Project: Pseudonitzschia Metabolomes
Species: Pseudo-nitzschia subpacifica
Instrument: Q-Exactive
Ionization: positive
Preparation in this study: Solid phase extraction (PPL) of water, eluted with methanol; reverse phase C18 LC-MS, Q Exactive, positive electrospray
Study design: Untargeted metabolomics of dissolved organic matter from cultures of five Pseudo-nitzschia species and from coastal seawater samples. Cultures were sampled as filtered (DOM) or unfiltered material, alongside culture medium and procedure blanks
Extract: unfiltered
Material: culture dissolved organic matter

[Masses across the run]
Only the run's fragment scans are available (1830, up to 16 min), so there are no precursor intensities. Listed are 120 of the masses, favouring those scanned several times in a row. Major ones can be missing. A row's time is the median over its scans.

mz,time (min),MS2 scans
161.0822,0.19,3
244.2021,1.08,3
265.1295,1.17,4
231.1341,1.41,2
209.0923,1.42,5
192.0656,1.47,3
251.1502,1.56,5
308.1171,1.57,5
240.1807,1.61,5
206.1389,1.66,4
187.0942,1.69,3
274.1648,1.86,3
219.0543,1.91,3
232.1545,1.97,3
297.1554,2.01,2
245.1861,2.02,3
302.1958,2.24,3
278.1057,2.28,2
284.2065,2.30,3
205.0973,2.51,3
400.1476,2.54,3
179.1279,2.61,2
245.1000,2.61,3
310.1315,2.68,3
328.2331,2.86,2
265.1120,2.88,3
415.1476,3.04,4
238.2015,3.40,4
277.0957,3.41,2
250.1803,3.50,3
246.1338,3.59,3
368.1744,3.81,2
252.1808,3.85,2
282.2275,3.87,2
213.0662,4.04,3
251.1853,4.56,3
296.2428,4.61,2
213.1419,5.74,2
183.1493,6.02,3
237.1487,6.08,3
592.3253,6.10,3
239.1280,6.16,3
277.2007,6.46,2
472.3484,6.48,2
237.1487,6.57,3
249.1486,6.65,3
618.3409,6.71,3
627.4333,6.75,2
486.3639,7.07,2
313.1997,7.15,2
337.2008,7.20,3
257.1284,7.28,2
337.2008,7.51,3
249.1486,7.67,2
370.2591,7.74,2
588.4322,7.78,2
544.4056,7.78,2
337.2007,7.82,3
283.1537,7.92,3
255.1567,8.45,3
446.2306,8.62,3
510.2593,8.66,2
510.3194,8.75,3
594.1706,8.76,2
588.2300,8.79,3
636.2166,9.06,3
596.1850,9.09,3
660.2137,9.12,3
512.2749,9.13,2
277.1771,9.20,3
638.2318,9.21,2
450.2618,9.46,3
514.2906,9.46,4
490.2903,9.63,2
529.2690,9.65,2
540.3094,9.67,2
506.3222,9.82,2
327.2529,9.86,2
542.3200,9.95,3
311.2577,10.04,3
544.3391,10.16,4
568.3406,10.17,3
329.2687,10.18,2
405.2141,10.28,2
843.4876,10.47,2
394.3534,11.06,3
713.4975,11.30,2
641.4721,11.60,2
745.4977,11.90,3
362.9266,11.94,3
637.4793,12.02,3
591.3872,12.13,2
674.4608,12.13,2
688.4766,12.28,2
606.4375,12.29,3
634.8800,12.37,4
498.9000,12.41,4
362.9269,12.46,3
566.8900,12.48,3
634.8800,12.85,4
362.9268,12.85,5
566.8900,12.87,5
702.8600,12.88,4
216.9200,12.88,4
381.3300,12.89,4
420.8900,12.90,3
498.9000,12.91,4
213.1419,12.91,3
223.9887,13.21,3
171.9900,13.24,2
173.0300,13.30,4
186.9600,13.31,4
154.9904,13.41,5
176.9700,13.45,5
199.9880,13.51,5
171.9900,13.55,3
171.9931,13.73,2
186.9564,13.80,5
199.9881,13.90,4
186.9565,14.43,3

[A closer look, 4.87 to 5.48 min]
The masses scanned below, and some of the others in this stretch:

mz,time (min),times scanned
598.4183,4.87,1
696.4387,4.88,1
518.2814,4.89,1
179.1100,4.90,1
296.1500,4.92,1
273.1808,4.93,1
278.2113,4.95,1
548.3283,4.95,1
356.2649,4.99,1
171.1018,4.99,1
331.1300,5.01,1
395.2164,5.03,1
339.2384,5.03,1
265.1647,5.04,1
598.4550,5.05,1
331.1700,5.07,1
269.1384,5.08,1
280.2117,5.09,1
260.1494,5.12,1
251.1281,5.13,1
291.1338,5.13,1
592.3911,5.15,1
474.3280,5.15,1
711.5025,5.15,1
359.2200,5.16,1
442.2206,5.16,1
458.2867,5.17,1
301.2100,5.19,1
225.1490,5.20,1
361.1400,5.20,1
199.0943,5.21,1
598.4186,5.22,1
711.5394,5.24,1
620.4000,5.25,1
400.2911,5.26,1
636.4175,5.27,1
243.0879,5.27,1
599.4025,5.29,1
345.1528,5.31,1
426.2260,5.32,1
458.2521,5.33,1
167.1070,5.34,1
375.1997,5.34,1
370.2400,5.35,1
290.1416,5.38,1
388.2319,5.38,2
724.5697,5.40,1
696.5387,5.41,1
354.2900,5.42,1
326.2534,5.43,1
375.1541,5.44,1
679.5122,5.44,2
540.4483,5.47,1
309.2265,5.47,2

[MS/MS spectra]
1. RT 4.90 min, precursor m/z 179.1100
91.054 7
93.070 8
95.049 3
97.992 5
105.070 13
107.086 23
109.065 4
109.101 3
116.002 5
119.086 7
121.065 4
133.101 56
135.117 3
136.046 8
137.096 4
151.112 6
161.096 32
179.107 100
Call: Unassigned.

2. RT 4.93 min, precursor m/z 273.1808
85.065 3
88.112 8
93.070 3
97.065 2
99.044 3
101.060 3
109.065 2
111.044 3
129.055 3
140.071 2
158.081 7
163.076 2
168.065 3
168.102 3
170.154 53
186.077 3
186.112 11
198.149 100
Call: Likely formula C13H24N2O4 ([M+H]+, ion C13H25N2O4+). Class: Carboxylic acids and derivatives.
Fragment ions: 88.112 C5H14N+ (loss of C8H11NO4); 158.081 C7H12NO3+ (loss of C6H13NO); 170.154 C10H20NO+ (loss of C3H5NO3); 186.112 C9H16NO3+ (loss of C4H9NO); 198.149 C11H20NO2+ (loss of C2H5NO2)

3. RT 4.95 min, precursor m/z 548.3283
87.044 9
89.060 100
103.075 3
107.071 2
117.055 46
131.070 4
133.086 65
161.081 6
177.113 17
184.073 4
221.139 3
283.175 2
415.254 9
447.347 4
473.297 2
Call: Likely formula C23H46O13 ([M+NH4]+, ion C23H50NO13+). Class: Carboxylic acids and derivatives.
Fragment ions: 87.044 C4H7O2+; 89.060 C4H9O2+; 117.055 C5H9O3+; 131.070 C6H11O3+; 133.086 C6H13O3+; 161.081 C7H13O4+; 177.113 C8H17O4+; 415.254 C18H39O10+ (loss of C5H11NO3)
Structure candidates for C23H46O13 [M+NH4]+, most likely first: O=C(O)CCOCCOCCOCCOCCOCCOCCOCCOCCOCCOCCO (0.20); COC(=O)COCCOCCOCCOCCOCCOCCOCCOCCOCCOCCO (0.12); O=COCCOCCOCCOCCOCCOCCOCCOCCOCCOCCOCCO (in silico) (0.11); not listed (0.57)

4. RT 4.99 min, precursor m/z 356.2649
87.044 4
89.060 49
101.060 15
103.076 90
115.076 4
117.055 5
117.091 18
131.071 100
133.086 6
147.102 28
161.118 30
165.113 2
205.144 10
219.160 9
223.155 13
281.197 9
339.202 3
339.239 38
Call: Likely formula C16H34O7 ([M+NH4]+, ion C16H38NO7+).
Fragment ions: 87.044 C4H7O2+; 89.060 C4H9O2+; 101.060 C5H9O2+; 103.076 C5H11O2+; 117.055 C5H9O3+; 117.091 C6H13O2+; 131.071 C6H11O3+; 133.086 C6H13O3+; 147.102 C7H15O3+; 161.118 C8H17O3+; 223.155 C10H23O5+ (loss of C6H15NO2); 281.197 C13H29O6+ (loss of C3H9NO); 339.239 C16H35O7+ (loss of NH3)

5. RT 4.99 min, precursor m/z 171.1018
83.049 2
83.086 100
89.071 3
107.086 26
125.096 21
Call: Composition C9H15O3+; not identified further. Class: Lactones.
Fragment ions: 83.086 C6H11+ (loss of C3H4O3); 107.086 C8H11+ (loss of CH2O2 + H2O); 125.096 C8H13O+ (loss of CH2O2)

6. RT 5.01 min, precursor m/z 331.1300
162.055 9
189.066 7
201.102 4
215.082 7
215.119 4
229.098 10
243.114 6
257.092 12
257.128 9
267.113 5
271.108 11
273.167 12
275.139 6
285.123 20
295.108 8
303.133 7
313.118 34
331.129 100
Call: Composition C17H19N2O5+; not identified further.
Fragment ions: 162.055 C9H8NO2+ (loss of C8H11NO3); 189.066 C10H9N2O2+ (loss of C7H10O3); 201.102 C12H13N2O+ (loss of C5H6O4); 215.082 C12H11N2O2+ (loss of C5H8O3); 229.098 C13H13N2O2+ (loss of C4H6O3); 243.114 C14H15N2O2+ (loss of C3H4O3); 257.092 C14H13N2O3+ (loss of C3H6O2); 257.128 C15H17N2O2+ (loss of C2H2O3); 267.113 C16H15N2O2+ (loss of CH2O2 + H2O); 271.108 C15H15N2O3+ (loss of C2H4O2); 275.139 C15H19N2O3+ (loss of C2O2); 285.123 C16H17N2O3+ (loss of CH2O2); 295.108 C17H15N2O3+ (loss of 2 H2O); 303.133 C16H19N2O4+ (loss of CO); 313.118 C17H17N2O4+ (loss of H2O); 331.129 precursor

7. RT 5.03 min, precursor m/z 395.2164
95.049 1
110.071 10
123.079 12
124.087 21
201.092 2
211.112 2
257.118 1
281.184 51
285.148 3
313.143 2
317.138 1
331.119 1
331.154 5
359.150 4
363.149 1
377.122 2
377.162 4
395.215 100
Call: Ion formula probably C18H32N2NaO6+. Another ion of the same compound would help confirm this.
Fragment ions: 281.184 C13H26N2NaO3+ (loss of C5H6O3); 395.215 precursor

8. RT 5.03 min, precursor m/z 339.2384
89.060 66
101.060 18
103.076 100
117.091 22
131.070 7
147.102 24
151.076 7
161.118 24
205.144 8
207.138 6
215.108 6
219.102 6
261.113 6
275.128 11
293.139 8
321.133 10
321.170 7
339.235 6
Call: Elutes with scan 4, and together they fit one molecule, C16H34O7, as [M+NH4]+ there and [M+H]+ here. The ion is then C16H35O7+.
Fragment ions: 89.060 C4H9O2+; 101.060 C5H9O2+; 103.076 C5H11O2+; 117.091 C6H13O2+; 131.070 C6H11O3+; 147.102 C7H15O3+ (loss of C9H20O4); 151.076 C9H11O2+; 161.118 C8H17O3+ (loss of C8H18O4); 205.144 C10H21O4+ (loss of C6H14O3); 207.138 C13H19O2+; 339.235 precursor

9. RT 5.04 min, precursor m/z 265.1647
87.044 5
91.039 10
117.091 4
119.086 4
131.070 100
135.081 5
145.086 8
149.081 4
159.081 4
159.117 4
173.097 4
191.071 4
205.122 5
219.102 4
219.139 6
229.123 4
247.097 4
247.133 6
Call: Likely formula C12H24O6 ([M+H]+, ion C12H25O6+).
Fragment ions: 87.044 C4H7O2+ (loss of C8H18O4); 91.039 C3H7O3+ (loss of C9H18O3); 117.091 C6H13O2+ (loss of C6H12O4); 131.070 C6H11O3+ (loss of C6H14O3); 135.081 C9H11O+; 145.086 C7H13O3+ (loss of C5H12O3); 149.081 C6H13O4+ (loss of C6H12O2)

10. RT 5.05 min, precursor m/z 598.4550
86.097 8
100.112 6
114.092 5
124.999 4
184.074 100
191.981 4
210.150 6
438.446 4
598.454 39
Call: By mass alone: 100.112 C6H14N+, 86.097 C5H12N+.

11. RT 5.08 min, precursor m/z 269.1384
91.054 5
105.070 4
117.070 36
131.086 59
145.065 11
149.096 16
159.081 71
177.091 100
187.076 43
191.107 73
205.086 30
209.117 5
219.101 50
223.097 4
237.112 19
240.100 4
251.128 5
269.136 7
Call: Composition C14H21O5+; not identified further.
Fragment ions: 91.054 C7H7+ (loss of C7H14O5); 117.070 C9H9+ (loss of C5H12O5); 131.086 C10H11+ (loss of C4H10O5); 145.065 C10H9O+; 149.096 C10H13O+ (loss of C4H8O4); 159.081 C11H11O+; 177.091 C11H13O2+ (loss of C3H8O3); 187.076 C12H11O2+; 191.107 C12H15O2+ (loss of C2H6O3); 205.086 C12H13O3+; 209.117 C12H17O3+ (loss of C2H4O2); 219.101 C13H15O3+; 223.097 C12H15O4+ (loss of C2H6O); 237.112 C13H17O4+ (loss of CH4O); 251.128 C14H19O4+ (loss of H2O); 269.136 precursor

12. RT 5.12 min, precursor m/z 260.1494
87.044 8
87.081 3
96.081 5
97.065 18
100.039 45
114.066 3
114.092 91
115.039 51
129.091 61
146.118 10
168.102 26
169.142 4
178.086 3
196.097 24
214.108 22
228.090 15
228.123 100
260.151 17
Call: Likely formula C12H21NO5 ([M+H]+, ion C12H22NO5+). Class: Fatty Acyls.
Fragment ions: 87.044 C4H7O2+ (loss of C8H15NO3); 96.081 C6H10N+ (loss of C6H12O5); 97.065 C6H9O+ (loss of C6H13NO4); 100.039 C4H6NO2+ (loss of C8H16O3); 114.092 C6H12NO+ (loss of C6H10O4); 115.039 C5H7O3+ (loss of C7H15NO2); 129.091 C7H13O2+ (loss of C5H9NO3); 146.118 C7H16NO2+ (loss of C5H6O3); 168.102 C9H14NO2+ (loss of C3H8O3); 196.097 C10H14NO3+; 214.108 C10H16NO4+ (loss of C2H6O); 228.123 C11H18NO4+ (loss of CH4O); 260.151 precursor

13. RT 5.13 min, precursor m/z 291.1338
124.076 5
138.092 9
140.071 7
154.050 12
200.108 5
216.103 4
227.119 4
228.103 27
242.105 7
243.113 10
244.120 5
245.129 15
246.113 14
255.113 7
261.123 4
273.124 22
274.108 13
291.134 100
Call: Likely formula C15H18N2O4 ([M+H]+, ion C15H19N2O4+).
Fragment ions: 124.076 C7H10NO+ (loss of C8H9NO3); 138.092 C8H12NO+ (loss of C7H7NO3); 140.071 C7H10NO2+ (loss of C8H9NO2); 154.050 C7H8NO3+ (loss of C8H11NO); 200.108 C13H14NO+ (loss of C2H5NO3); 216.103 C13H14NO2+ (loss of C2H5NO2); 227.119 C14H15N2O+ (loss of CH2O2 + H2O); 228.103 C14H14NO2+ (loss of CH5NO2); 242.105 C14H14N2O2+•; 243.113 C14H15N2O2+ (loss of CH4O2); 244.120 C14H16N2O2+•; 245.129 C14H17N2O2+ (loss of CH2O2); 246.113 C14H16NO3+ (loss of CH3NO); 255.113 C15H15N2O2+ (loss of 2 H2O); 261.123 C14H17N2O3+ (loss of CH2O); 273.124 C15H17N2O3+ (loss of H2O); 274.108 C15H16NO4+ (loss of NH3); 291.134 precursor

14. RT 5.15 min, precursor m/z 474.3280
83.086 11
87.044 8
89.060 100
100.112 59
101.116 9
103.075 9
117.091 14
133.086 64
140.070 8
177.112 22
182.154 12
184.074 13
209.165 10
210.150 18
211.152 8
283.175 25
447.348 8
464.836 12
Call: Composition C21H48NO10+; not identified further. Class: Organooxygen compounds.
Fragment ions: 83.086 C6H11+; 87.044 C4H7O2+; 89.060 C4H9O2+; 103.075 C5H11O2+; 117.091 C6H13O2+; 133.086 C6H13O3+; 177.112 C8H17O4+; 182.154 C11H20NO+; 283.175 C12H27O7+ (loss of C9H21NO3)

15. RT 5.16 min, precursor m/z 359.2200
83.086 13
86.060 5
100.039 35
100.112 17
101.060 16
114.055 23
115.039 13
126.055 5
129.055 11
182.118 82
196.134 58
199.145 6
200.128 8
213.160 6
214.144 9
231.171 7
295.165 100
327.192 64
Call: By mass alone: 129.055 C6H9O3+, 115.039 C5H7O3+, 114.055 C5H8NO2+, 101.060 C5H9O2+, 100.112 C6H14N+, 100.039 C4H6NO2+, 86.060 C4H8NO+, 83.086 C6H11+.

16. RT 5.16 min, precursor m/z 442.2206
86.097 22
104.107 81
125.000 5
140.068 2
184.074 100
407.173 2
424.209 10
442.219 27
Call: Likely formula C18H36NO9P ([M+H]+, ion C18H37NO9P+).
Fragment ions: 86.097 C5H12N+; 104.107 C5H14NO+; 125.000 C2H6O4P+; 184.074 C5H15NO4P+; 424.209 C18H35NO8P+ (loss of H2O); 442.219 precursor

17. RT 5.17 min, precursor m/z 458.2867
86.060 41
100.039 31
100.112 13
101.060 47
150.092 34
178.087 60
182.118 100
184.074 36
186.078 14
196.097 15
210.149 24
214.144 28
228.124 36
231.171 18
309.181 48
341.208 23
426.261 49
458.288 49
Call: Formula C22H39N3O7 ([M+H]+), rings plus double bonds: 5. No structure assigned.
Fragment ions: 86.060 C4H8NO+; 100.039 C4H6NO2+; 100.112 C6H14N+; 101.060 C5H9O2+; 150.092 C9H12NO+; 178.087 C10H12NO2+; 182.118 C10H16NO2+; 186.078 C11H10N2O+•; 196.097 C10H14NO3+; 210.149 C12H20NO2+; 214.144 C11H20NO3+; 228.124 C11H18NO4+; 231.171 C11H23N2O3+; 309.181 C16H25N2O4+ (loss of C6H15NO3); 341.208 C17H29N2O5+ (loss of C5H11NO2); 426.261 C21H36N3O6+ (loss of CH4O); 458.288 precursor

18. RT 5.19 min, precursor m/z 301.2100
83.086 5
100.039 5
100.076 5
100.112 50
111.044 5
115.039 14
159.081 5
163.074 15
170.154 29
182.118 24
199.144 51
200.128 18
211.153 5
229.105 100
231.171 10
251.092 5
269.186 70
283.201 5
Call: By mass alone: 100.112 C6H14N+.

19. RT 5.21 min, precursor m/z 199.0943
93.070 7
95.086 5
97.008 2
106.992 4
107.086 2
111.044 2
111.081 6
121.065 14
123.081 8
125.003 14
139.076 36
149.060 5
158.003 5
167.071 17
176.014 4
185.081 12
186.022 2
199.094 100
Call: Likely formula C8H16O4 ([M+Na]+, ion C8H16NaO4+). Another ion of the same compound would help confirm this.
Fragment ions: 93.070 C7H9+; 95.086 C7H11+; 107.086 C8H11+; 111.044 C6H7O2+; 111.081 C7H11O+; 121.065 C8H9O+; 123.081 C8H11O+; 139.076 C8H11O2+; 199.094 precursor

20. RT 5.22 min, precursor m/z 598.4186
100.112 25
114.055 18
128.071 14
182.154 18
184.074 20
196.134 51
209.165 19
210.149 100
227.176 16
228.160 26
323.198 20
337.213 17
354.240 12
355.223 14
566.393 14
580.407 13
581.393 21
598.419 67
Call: Likely formula C30H55N5O7 ([M+H]+, ion C30H56N5O7+). Class: Fatty Acyls.
Fragment ions: 100.112 C6H14N+; 114.055 C5H8NO2+; 128.071 C6H10NO2+; 182.154 C11H20NO+; 196.134 C11H18NO2+; 209.165 C12H21N2O+; 210.149 C12H20NO2+; 227.176 C12H23N2O2+; 228.160 C12H22NO3+; 323.198 C17H27N2O4+; 337.213 C18H29N2O4+; 354.240 C18H32N3O4+; 355.223 C18H31N2O5+; 566.393 C29H52N5O6+ (loss of CH4O); 580.407 C30H54N5O6+ (loss of H2O); 581.393 C30H53N4O7+ (loss of NH3); 598.419 precursor

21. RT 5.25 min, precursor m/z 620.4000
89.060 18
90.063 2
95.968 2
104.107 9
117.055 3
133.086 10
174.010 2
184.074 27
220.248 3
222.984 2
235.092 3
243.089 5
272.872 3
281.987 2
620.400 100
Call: Comes out with scan 20, and together they fit one molecule, C30H55N5O7, as [M+H]+ there and [M+Na]+ here. From this scan alone: By mass alone: 133.086 C6H13O3+, 117.055 C5H9O3+, 104.107 C5H14NO+, 89.060 C4H9O2+. Possible markers: 133.086 (polyethylene glycol unit), 104.107 (choline), 89.060 (polyethylene glycol unit).

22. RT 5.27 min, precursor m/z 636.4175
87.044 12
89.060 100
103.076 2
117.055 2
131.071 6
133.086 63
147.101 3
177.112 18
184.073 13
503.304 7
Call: Likely formula C28H58O14 ([M+NH4]+, ion C28H62NO14+). Class: Organooxygen compounds.
Fragment ions: 87.044 C4H7O2+; 89.060 C4H9O2+; 131.071 C6H11O3+; 133.086 C6H13O3+; 177.112 C8H17O4+
Structure candidates for C28H58O14 [M+NH4]+, most likely first: CCOCCOCCOCCOCCOCCOCCOCCOCCOCCOCCOCCOCCOCCO (0.19); OCCOCCOCCOCCOCCOCCOCCCCOCCOCCOCCOCCOCCOCCO (in silico) (0.13); not listed (0.68)

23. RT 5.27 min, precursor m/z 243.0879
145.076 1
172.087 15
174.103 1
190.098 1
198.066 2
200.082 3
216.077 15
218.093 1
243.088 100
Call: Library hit: lumichrome; C12H10N4O2; [M+H]+; Cc1cc2nc3nc(O)nc(O)c3nc2cc1C. No standard was run, so an isomer is possible. Compound class: Pteridines and derivatives.
Fragment ions: 172.087 C10H10N3+ (loss of C2HNO2); 198.066 C11H8N3O+ (loss of CH3NO); 200.082 C11H10N3O+ (loss of HNCO); 216.077 C11H10N3O2+ (loss of HCN); 243.088 precursor

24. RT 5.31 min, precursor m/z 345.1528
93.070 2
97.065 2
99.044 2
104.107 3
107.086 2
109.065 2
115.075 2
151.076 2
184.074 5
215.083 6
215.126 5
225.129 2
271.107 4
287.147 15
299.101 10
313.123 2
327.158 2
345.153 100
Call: By mass alone: 151.076 C9H11O2+, 115.075 C6H11O2+, 109.065 C7H9O+, 107.086 C8H11+, 104.107 C5H14NO+, 99.044 C5H7O2+, 97.065 C6H9O+, 93.070 C7H9+. Possible markers: 104.107 (choline).

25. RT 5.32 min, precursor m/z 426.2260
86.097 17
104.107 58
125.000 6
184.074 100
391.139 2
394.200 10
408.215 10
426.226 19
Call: Likely formula C18H36NO8P ([M+H]+, ion C18H37NO8P+). Class: Glycerophospholipids.
Fragment ions: 86.097 C5H12N+; 104.107 C5H14NO+; 125.000 C2H6O4P+; 184.074 C5H15NO4P+; 394.200 C17H33NO7P+ (loss of CH4O); 408.215 C18H35NO7P+ (loss of H2O); 426.226 precursor
Structure candidates for C18H36NO8P [M+H]+, most likely first: PC(5:0/5:0), CCCCC(=O)OCC(COP(=O)([O-])OCC[N+](C)(C)C)OC(=O)CCCC (0.09); not listed (0.91)

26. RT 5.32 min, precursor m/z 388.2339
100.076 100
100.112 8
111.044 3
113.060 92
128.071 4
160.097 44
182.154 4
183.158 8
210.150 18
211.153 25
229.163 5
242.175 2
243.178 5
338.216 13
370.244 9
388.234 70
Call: Ranked ion formulas (unconfirmed): C19H34NO7+ 0.57. Under C19H34NO7+: fragments: 210.150 C12H20NO2+, 182.154 C11H20NO+, 160.097 C7H14NO3+, 113.060 C6H9O2+.

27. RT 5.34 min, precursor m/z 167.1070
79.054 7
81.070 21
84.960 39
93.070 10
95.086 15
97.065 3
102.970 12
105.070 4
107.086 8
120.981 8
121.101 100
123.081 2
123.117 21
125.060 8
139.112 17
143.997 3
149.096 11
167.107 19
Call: Likely formula C10H14O2 ([M+H]+, ion C10H15O2+).
Fragment ions: 79.054 C6H7+ (loss of C4H8O2); 81.070 C6H9+ (loss of C4H6O2); 93.070 C7H9+ (loss of C3H6O2); 95.086 C7H11+ (loss of C3H4O2); 105.070 C8H9+ (loss of C2H6O2); 107.086 C8H11+ (loss of C2H4O2); 121.101 C9H13+ (loss of CH2O2); 123.117 C9H15+ (loss of CO2); 125.060 C7H9O2+ (loss of C3H6); 139.112 C9H15O+ (loss of CO); 149.096 C10H13O+ (loss of H2O); 167.107 precursor
Structure candidates for C10H14O2 [M+H]+, most likely first: Perillic acid, C=C(C)C1CC=C(C(=O)O)CC1 (0.20); myrtenic acid, CC1(C)C2CC=C(C(=O)O)C1C2 (0.06); not listed (0.74)

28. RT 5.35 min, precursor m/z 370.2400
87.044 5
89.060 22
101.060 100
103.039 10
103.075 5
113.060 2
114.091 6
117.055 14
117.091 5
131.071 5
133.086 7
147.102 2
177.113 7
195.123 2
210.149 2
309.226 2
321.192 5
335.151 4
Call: By mass alone: 133.086 C6H13O3+, 131.071 C6H11O3+, 117.091 C6H13O2+, 117.055 C5H9O3+, 114.091 C6H12NO+, 103.075 C5H11O2+, 103.039 C4H7O3+, 101.060 C5H9O2+, 89.060 C4H9O2+, 87.044 C4H7O2+. Possible markers: 89.060 (polyethylene glycol unit).

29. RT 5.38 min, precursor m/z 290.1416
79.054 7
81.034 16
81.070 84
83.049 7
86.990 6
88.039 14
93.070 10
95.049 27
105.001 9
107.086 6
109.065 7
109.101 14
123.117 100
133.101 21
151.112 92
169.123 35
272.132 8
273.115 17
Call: Likely formula C13H23NO4S ([M+H]+, ion C13H24NO4S+). Class: Carboxylic acids and derivatives.
Fragment ions: 79.054 C6H7+; 81.034 C5H5O+; 81.070 C6H9+; 83.049 C5H7O+; 86.990 C3H3OS+; 88.039 C3H6NO2+; 93.070 C7H9+ (loss of C6H15NO4S); 95.049 C6H7O+ (loss of C7H17NO3S); 105.001 C3H5O2S+ (loss of C10H19NO2); 107.086 C8H11+ (loss of C5H13NO4S); 109.065 C7H9O+ (loss of C6H15NO3S); 109.101 C8H13+ (loss of C5H11NO4S); 123.117 C9H15+ (loss of C4H9NO4S); 133.101 C10H13+; 151.112 C10H15O+ (loss of C3H9NO3S); 169.123 C10H17O2+ (loss of C3H7NO2S); 272.132 C13H22NO3S+ (loss of H2O); 273.115 C13H21O4S+ (loss of NH3)

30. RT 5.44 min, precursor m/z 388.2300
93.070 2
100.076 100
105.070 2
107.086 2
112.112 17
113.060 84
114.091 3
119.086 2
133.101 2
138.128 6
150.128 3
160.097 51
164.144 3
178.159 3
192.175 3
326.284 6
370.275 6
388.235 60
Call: By mass alone: 160.097 C7H14NO3+, 138.128 C9H16N+, 113.060 C6H9O2+, 112.112 C7H14N+, 100.076 C5H10NO+.

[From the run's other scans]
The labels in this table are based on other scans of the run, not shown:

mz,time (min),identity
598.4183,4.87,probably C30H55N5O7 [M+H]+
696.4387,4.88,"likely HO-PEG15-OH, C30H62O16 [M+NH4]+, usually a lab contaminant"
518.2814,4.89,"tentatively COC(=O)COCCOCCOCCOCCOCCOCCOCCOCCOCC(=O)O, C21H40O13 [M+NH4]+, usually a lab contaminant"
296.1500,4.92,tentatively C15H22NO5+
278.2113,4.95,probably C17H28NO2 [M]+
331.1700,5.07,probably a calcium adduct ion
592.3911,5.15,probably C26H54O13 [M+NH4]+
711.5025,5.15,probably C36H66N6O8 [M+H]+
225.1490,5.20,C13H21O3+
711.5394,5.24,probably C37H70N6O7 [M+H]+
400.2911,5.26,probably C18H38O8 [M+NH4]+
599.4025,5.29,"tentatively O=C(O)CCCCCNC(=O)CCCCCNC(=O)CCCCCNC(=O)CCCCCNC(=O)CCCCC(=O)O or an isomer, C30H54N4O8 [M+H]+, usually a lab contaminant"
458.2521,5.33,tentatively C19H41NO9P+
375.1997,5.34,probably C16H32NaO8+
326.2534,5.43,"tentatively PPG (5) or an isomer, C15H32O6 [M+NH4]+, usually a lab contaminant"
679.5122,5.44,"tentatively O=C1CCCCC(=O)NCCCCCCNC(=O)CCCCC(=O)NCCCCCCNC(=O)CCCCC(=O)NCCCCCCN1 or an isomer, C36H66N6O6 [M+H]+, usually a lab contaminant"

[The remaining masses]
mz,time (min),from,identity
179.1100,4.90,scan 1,unknown
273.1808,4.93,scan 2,probably C13H24N2O4 [M+H]+
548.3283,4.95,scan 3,probably C23H46O13 [M+NH4]+
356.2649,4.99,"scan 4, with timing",probably [M+NH4]+ of the molecule that gives 339.2384 (C16H34O7)
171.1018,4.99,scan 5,C9H15O3+
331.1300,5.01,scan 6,C17H19N2O5+
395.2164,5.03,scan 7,tentatively C18H32N2NaO6+
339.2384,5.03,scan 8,probably C16H34O7 [M+H]+
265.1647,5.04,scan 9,probably C12H24O6 [M+H]+
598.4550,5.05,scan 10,unknown
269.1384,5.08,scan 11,C14H21O5+
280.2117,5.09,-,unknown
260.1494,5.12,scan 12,probably C12H21NO5 [M+H]+
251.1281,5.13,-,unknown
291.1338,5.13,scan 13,probably C15H18N2O4 [M+H]+
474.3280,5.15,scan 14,C21H48NO10+
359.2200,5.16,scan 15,unknown
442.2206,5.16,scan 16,probably C18H36NO9P [M+H]+
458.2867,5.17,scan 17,probably C22H39N3O7 [M+H]+
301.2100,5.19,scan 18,unknown
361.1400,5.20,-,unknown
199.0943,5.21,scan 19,probably C8H16O4 [M+Na]+
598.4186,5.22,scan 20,probably C30H55N5O7 [M+H]+
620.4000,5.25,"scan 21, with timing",probably [M+Na]+ of the molecule that gives 598.4186 (C30H55N5O7)
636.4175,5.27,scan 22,probably C28H58O14 [M+NH4]+
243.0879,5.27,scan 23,"putatively lumichrome, C12H10N4O2 [M+H]+"
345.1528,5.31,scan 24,unknown
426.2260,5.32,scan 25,probably C18H36NO8P [M+H]+
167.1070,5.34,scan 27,probably C10H14O2 [M+H]+
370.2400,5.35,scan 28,unknown
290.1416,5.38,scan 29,probably C13H23NO4S [M+H]+
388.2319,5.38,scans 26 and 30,unknown
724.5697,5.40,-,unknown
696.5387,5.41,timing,"probably [M+NH4]+ of the molecule that gives 679.5122 (C36H66N6O6), usually a lab contaminant"
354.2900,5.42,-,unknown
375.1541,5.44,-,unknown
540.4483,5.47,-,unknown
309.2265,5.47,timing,"probably [M+H]+ of the molecule that gives 326.2534 (tentatively PPG (5) or an isomer), usually a lab contaminant"

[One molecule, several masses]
- At 5.03 min, 2 masses probably come from one molecule, C16H34O7: 339.2384 [M+H]+ and 356.2649 [M+NH4]+.
- At 5.22 min, 2 masses probably come from one molecule, C30H55N5O7: 598.4186 [M+H]+ and 620.4000 [M+Na]+.
- At 5.43 min, 2 masses probably come from one molecule, tentatively PPG (5) or an isomer (C15H32O6), usually a lab contaminant: 326.2534 [M+NH4]+ and 309.2265 [M+H]+.
- At 5.44 min, 2 masses probably come from one molecule, tentatively O=C1CCCCC(=O)NCCCCCCNC(=O)CCCCC(=O)NCCCCCCNC(=O)CCCCC(=O)NCCCCCCN1 or an isomer (C36H66N6O6), usually a lab contaminant: 679.5122 [M+H]+ and 696.5387 [M+NH4]+.